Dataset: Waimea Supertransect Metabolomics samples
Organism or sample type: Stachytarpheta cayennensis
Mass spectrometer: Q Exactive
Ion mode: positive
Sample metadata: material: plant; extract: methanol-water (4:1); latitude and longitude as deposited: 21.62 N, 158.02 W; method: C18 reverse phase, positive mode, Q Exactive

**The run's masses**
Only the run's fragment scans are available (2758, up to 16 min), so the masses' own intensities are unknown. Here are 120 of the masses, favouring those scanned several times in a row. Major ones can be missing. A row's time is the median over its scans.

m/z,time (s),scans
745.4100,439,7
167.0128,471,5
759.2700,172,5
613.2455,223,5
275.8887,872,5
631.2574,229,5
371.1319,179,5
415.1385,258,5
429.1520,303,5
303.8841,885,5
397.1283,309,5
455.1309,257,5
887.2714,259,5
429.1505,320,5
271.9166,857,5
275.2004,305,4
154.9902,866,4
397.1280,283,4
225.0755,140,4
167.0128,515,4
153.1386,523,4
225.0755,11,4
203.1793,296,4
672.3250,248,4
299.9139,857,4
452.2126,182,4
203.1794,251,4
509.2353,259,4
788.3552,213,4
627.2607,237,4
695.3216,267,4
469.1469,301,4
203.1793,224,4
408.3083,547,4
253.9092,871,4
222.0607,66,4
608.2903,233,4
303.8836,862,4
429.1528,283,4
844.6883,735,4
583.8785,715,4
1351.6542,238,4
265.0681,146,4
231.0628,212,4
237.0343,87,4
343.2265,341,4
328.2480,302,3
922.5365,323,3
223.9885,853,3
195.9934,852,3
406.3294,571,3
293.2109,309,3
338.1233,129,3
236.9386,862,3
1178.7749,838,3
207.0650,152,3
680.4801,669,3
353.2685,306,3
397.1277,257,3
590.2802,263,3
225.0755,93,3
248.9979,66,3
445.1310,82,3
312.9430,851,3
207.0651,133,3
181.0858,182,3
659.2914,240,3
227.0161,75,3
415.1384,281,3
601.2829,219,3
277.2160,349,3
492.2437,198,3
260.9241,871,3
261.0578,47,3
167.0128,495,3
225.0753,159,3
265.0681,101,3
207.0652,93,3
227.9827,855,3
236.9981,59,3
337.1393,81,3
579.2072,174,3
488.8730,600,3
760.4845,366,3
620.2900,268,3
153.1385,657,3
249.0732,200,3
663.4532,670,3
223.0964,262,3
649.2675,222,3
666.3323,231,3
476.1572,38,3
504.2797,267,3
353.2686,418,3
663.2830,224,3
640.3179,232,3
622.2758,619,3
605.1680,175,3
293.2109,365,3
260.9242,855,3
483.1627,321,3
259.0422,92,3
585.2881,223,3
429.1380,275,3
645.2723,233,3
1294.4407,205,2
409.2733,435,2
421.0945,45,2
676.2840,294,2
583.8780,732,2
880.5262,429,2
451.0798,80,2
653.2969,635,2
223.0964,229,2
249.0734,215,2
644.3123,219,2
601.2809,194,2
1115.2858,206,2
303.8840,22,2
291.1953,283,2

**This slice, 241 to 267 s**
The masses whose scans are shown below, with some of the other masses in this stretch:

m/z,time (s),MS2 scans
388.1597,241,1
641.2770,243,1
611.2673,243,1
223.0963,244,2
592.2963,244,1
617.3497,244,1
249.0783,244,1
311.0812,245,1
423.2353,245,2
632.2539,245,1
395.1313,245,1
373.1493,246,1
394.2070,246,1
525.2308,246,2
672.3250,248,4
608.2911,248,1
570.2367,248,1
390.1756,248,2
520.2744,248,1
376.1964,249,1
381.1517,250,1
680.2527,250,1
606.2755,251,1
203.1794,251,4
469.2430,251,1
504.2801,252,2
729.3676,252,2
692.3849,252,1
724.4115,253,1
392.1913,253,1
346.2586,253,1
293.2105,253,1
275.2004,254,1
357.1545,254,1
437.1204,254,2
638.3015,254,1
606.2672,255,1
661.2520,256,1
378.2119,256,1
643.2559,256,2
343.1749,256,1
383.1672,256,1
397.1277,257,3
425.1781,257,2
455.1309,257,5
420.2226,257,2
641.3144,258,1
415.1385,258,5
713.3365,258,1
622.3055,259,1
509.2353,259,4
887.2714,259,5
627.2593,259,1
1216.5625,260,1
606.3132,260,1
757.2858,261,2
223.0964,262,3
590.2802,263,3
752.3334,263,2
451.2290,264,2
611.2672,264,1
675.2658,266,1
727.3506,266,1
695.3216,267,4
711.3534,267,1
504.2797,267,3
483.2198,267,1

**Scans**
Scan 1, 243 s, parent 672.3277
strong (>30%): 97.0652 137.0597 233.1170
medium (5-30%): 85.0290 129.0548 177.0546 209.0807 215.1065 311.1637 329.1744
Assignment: Fragments with one fitting formula: 129.0548 C6H9O3+, 97.0652 C6H9O+, 85.0290 C4H5O2+. Candidate ion formulas, none certain: C25H54NO19+ 0.28.

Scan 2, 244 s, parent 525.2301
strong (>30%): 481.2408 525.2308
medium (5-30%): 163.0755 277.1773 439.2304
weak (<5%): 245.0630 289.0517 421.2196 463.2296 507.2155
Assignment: Neutral losses: CO2 to 481.2408, C3H2O3 to 439.2304. Likely formula C24H38O11 ([M+Na]+, ion C24H38NaO11+). Estimated probability 0.90.

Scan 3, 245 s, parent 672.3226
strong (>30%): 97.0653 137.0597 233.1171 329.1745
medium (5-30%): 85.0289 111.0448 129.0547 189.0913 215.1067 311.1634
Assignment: Ion formula probably C30H51NNaO14+. Another ion of the same compound would help confirm this. Estimated probability 0.67.

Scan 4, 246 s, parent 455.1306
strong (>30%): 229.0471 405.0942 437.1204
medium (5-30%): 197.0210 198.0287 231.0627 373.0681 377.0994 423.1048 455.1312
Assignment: Neutral losses: H2O to 437.1204, CH4O to 423.1048. Ion formula probably C22H24NaO9+. Estimated probability 0.66.

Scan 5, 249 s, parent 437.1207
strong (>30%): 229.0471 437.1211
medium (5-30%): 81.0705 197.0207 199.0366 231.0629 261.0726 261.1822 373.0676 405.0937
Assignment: Likely formula C22H22O8 ([M+Na]+, ion C22H22NaO8+). Estimated probability 0.88.

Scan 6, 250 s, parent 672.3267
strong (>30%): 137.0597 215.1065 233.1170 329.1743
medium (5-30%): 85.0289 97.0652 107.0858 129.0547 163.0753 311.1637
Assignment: Fragments with one fitting formula: 129.0547 C6H9O3+, 107.0858 C8H11+, 97.0652 C6H9O+, 85.0289 C4H5O2+.

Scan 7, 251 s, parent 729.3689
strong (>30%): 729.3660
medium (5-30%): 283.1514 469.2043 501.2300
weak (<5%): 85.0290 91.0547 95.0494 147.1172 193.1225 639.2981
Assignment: Ion formula probably C34H58NaO15+. Estimated probability 0.77.

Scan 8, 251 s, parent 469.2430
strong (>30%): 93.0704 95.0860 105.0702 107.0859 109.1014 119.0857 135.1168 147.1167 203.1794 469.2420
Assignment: Ion formula probably C24H37O9+. Another ion of the same compound would help confirm this. Estimated probability 0.59.

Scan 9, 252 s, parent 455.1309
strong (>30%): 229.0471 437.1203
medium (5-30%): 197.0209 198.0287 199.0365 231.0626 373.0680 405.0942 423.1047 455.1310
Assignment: Neutral losses: H2O to 437.1203, CH4O to 423.1047. Ion formula probably C22H24NaO9+. Estimated probability 0.66.

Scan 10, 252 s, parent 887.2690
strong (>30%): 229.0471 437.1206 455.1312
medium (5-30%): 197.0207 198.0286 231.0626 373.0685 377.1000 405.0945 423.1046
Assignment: Ion formula probably C44H48NaO18+. Estimated probability 0.70.

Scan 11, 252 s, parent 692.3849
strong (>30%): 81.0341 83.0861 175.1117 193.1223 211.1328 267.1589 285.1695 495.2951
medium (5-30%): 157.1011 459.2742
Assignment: Probably MGDG 24:4;O4, C33H54O14, as [M+NH4]+. Estimated probability 0.73.

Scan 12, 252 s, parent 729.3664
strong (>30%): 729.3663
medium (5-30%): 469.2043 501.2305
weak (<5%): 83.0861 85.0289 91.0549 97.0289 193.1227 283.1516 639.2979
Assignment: Ion formula probably C34H58NaO15+. Estimated probability 0.77.

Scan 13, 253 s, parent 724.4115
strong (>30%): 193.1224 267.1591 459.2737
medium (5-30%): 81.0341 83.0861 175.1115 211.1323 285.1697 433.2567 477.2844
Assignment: Ion formula probably C34H62NO15+. Another ion of the same compound would help confirm this. Estimated probability 0.76.

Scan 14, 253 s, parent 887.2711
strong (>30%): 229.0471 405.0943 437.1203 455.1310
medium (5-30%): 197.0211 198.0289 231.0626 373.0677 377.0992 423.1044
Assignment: Ion formula probably C44H48NaO18+. Estimated probability 0.70.

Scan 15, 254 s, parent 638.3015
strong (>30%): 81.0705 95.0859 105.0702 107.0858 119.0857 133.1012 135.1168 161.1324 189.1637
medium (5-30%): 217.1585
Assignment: Likely formula C28H44O15 ([M+NH4]+, ion C28H48NO15+). Estimated probability 0.74.

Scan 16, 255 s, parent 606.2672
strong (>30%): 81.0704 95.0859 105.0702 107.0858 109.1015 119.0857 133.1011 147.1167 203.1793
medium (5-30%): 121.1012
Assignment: Fragments with one fitting formula: 147.1167 C11H15+, 109.1015 C8H13+, 107.0858 C8H11+, 95.0859 C7H11+, 81.0704 C6H9+. Candidate ion formulas, none certain: C32H41NNaO9+ 0.10.

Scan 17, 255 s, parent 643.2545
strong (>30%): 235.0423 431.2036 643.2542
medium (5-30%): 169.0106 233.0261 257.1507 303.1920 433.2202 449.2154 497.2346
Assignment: Appears at about the same time as scan 15, and together they fit one molecule, C28H44O15, as [M+NH4]+ there and [M+Na]+ here. Without that clue: No annotation.

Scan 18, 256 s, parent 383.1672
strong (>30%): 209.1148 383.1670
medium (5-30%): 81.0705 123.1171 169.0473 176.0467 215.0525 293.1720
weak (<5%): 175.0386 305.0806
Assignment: Likely formula C17H28O8 ([M+Na]+, ion C17H28NaO8+). A better scan would help confirm this. Estimated probability 0.91.

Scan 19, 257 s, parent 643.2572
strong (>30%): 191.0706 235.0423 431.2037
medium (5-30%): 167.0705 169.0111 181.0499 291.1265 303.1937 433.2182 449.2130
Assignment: Appears at about the same time as scan 15, and together they fit one molecule, C28H44O15, as [M+NH4]+ there and [M+Na]+ here. So this ion is probably C28H44NaO15+.

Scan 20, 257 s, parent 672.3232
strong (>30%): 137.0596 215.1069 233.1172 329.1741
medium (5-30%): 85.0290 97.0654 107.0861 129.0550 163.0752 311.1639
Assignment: Ion formula probably C32H50NO14+. Another ion of the same compound would help confirm this. Estimated probability 0.67.

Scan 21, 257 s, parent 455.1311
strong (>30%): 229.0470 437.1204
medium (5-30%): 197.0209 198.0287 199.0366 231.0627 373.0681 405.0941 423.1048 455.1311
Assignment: Neutral losses: H2O to 437.1204, CH4O to 423.1048. Ion formula probably C22H24NaO9+. Estimated probability 0.66.

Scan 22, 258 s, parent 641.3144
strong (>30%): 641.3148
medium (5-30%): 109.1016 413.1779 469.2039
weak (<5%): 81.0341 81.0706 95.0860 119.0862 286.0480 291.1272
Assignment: Fragments with one fitting formula: 119.0862 C9H11+, 109.1016 C8H13+, 95.0860 C7H11+, 81.0706 C6H9+, 81.0341 C5H5O+.

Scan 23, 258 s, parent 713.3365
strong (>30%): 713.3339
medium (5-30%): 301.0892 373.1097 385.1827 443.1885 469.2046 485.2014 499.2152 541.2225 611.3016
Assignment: Ion formula probably C33H54NaO15+. Another ion of the same compound would help confirm this. Estimated probability 0.68.

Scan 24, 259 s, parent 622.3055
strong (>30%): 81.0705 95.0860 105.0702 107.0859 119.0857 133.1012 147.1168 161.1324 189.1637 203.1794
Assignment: Ion formula probably C28H48NO14+. Estimated probability 0.58.

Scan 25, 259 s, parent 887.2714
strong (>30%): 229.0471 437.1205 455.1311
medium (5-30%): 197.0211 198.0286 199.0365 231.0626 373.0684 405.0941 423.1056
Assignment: Ion formula probably C44H48NaO18+. Estimated probability 0.70.

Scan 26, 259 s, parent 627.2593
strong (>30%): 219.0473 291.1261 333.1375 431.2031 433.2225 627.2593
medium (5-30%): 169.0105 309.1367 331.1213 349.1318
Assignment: Unassigned.

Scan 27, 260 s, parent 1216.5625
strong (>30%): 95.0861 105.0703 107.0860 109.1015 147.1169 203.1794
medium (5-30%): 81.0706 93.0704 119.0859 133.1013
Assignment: Fragments with one fitting formula: 147.1169 C11H15+, 109.1015 C8H13+, 107.0860 C8H11+, 105.0703 C8H9+, 95.0861 C7H11+.

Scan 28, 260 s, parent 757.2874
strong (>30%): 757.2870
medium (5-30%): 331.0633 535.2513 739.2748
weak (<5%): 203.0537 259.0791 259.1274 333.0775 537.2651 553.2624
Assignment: Likely formula C33H50O18 ([M+Na]+, ion C33H50NaO18+). A better scan would help confirm this. Estimated probability 0.72.

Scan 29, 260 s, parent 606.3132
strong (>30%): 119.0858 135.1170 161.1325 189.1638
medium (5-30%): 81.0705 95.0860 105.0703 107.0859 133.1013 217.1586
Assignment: Ion formula probably C28H48NO13+. Estimated probability 0.50.

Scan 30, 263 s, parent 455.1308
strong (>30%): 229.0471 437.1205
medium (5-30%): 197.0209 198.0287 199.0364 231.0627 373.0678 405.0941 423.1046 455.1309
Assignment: Neutral losses: H2O to 437.1205, CH4O to 423.1046. Ion formula probably C22H24NaO9+. Estimated probability 0.66.

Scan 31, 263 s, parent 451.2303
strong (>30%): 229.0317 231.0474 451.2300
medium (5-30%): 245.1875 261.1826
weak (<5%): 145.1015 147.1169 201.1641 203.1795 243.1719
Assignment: Likely formula C22H36O8 ([M+Na]+, ion C22H36NaO8+). Estimated probability 0.87.

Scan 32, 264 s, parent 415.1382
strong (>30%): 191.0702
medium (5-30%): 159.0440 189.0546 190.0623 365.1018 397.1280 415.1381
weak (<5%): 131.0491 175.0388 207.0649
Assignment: This mass peaks at the same time as that of scan 5, and the two masses fit one molecule, C22H22O8, as [M+Na]+ there and [M+H]+ here. That would make the ion C22H23O8+.

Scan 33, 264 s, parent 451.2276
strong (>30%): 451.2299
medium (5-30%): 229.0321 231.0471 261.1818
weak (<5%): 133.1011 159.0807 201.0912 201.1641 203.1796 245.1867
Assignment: Likely formula C22H36O8 ([M+Na]+, ion C22H36NaO8+). Estimated probability 0.83.

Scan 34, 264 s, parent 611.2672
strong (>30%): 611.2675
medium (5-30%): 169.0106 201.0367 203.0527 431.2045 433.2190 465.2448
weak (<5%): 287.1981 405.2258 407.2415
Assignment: Neutral losses: C6H12O6 to 431.2045. Likely formula C28H44O13 ([M+Na]+, ion C28H44NaO13+). Estimated probability 0.86.

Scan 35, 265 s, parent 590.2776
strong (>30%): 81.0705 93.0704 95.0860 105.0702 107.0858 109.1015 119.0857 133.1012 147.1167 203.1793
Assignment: Likely formula C27H40O13 ([M+NH4]+, ion C27H44NO13+). Estimated probability 0.97.

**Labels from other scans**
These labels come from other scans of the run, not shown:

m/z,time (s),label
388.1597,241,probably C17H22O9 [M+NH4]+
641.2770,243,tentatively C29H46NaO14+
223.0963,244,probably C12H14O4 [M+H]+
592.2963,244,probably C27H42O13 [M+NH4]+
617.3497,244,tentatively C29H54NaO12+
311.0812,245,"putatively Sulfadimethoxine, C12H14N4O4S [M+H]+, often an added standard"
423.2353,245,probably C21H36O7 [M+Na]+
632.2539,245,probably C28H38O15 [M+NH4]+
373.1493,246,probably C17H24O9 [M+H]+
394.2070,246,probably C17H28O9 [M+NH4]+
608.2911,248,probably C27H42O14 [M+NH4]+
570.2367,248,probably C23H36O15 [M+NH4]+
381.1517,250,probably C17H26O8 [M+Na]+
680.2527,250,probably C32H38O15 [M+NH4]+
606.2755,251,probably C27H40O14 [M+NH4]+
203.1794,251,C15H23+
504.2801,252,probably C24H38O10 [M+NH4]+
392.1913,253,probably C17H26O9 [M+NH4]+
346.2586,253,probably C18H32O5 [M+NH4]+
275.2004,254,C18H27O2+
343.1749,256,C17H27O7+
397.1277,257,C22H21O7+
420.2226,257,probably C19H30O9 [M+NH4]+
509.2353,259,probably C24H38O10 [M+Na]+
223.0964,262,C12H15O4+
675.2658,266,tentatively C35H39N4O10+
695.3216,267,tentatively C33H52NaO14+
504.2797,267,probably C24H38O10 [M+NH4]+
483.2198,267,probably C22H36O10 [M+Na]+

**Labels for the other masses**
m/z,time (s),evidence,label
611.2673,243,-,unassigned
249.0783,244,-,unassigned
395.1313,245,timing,probably [M+Na]+ of the molecule that gives 373.1493 (C17H24O9)
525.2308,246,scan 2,probably C24H38O11 [M+Na]+
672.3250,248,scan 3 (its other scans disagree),tentatively C30H51NNaO14+
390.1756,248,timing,probably [M+NH4]+ of the molecule that gives 373.1493 (C17H24O9)
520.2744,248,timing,probably [M+NH4]+ of the molecule that gives 525.2308 (C24H38O11)
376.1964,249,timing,probably [M+NH4]+ of the molecule that gives 381.1517 (C17H26O8)
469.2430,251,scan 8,tentatively C24H37O9+
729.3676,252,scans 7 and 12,tentatively C34H58NaO15+
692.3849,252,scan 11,"likely MGDG 24:4;O4, C33H54O14 [M+NH4]+"
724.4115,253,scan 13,tentatively C34H62NO15+
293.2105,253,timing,probably [M+H-2H2O]+ of the molecule that gives 346.2586 (C18H32O5)
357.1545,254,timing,probably [M+H-H2O]+ of the molecule that gives 392.1913 (C17H26O9)
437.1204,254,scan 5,probably C22H22O8 [M+Na]+
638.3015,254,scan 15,probably C28H44O15 [M+NH4]+
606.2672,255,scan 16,unassigned
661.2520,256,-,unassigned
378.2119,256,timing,probably [M+NH4]+ of the molecule that gives 383.1672 (C17H28O8)
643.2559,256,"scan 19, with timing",probably [M+Na]+ of the molecule that gives 638.3015 (C28H44O15)
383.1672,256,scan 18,probably C17H28O8 [M+Na]+
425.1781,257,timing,probably [M+Na]+ of the molecule that gives 420.2226 (C19H30O9)
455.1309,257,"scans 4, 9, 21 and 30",tentatively C22H24NaO9+
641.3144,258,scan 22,unassigned
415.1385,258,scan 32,C22H23O8+
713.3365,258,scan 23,tentatively C33H54NaO15+
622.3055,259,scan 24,tentatively C28H48NO14+
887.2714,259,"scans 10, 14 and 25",tentatively C44H48NaO18+
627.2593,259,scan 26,unassigned
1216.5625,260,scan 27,unassigned
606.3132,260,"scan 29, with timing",probably [M+NH4]+ of the molecule that gives 611.2672 (C28H44O13)
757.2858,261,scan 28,probably C33H50O18 [M+Na]+
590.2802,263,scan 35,probably C27H40O13 [M+NH4]+
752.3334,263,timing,probably [M+NH4]+ of the molecule that gives 757.2858 (C33H50O18)
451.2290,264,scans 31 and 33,probably C22H36O8 [M+Na]+
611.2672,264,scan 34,probably C28H44O13 [M+Na]+
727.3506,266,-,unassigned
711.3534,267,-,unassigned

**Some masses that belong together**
- At 246 s, 3 masses probably come from one molecule, C17H24O9: 373.1493 [M+H]+, 395.1313 [M+Na]+ and 390.1756 [M+NH4]+.
- At 246 s, 2 masses probably come from one molecule, C24H38O11: 525.2308 [M+Na]+ and 520.2744 [M+NH4]+.
- At 250 s, 2 masses probably come from one molecule, C17H26O8: 381.1517 [M+Na]+ and 376.1964 [M+NH4]+.
- At 253 s, 2 masses probably come from one molecule, C17H26O9: 392.1913 [M+NH4]+ and 357.1545 [M+H-H2O]+.
- At 253 s, 2 masses probably come from one molecule, C18H32O5: 346.2586 [M+NH4]+ and 293.2105 [M+H-2H2O]+.
- At 254 s, 2 masses probably come from one molecule, C28H44O15: 638.3015 [M+NH4]+ and 643.2559 [M+Na]+.
- At 256 s, 2 masses probably come from one molecule, C17H28O8: 383.1672 [M+Na]+ and 378.2119 [M+NH4]+.
- At 257 s, 2 masses probably come from one molecule, C19H30O9: 420.2226 [M+NH4]+ and 425.1781 [M+Na]+.
- At 261 s, 2 masses probably come from one molecule, C33H50O18: 757.2858 [M+Na]+ and 752.3334 [M+NH4]+.
- At 264 s, 2 masses probably come from one molecule, C28H44O13: 611.2672 [M+Na]+ and 606.3132 [M+NH4]+.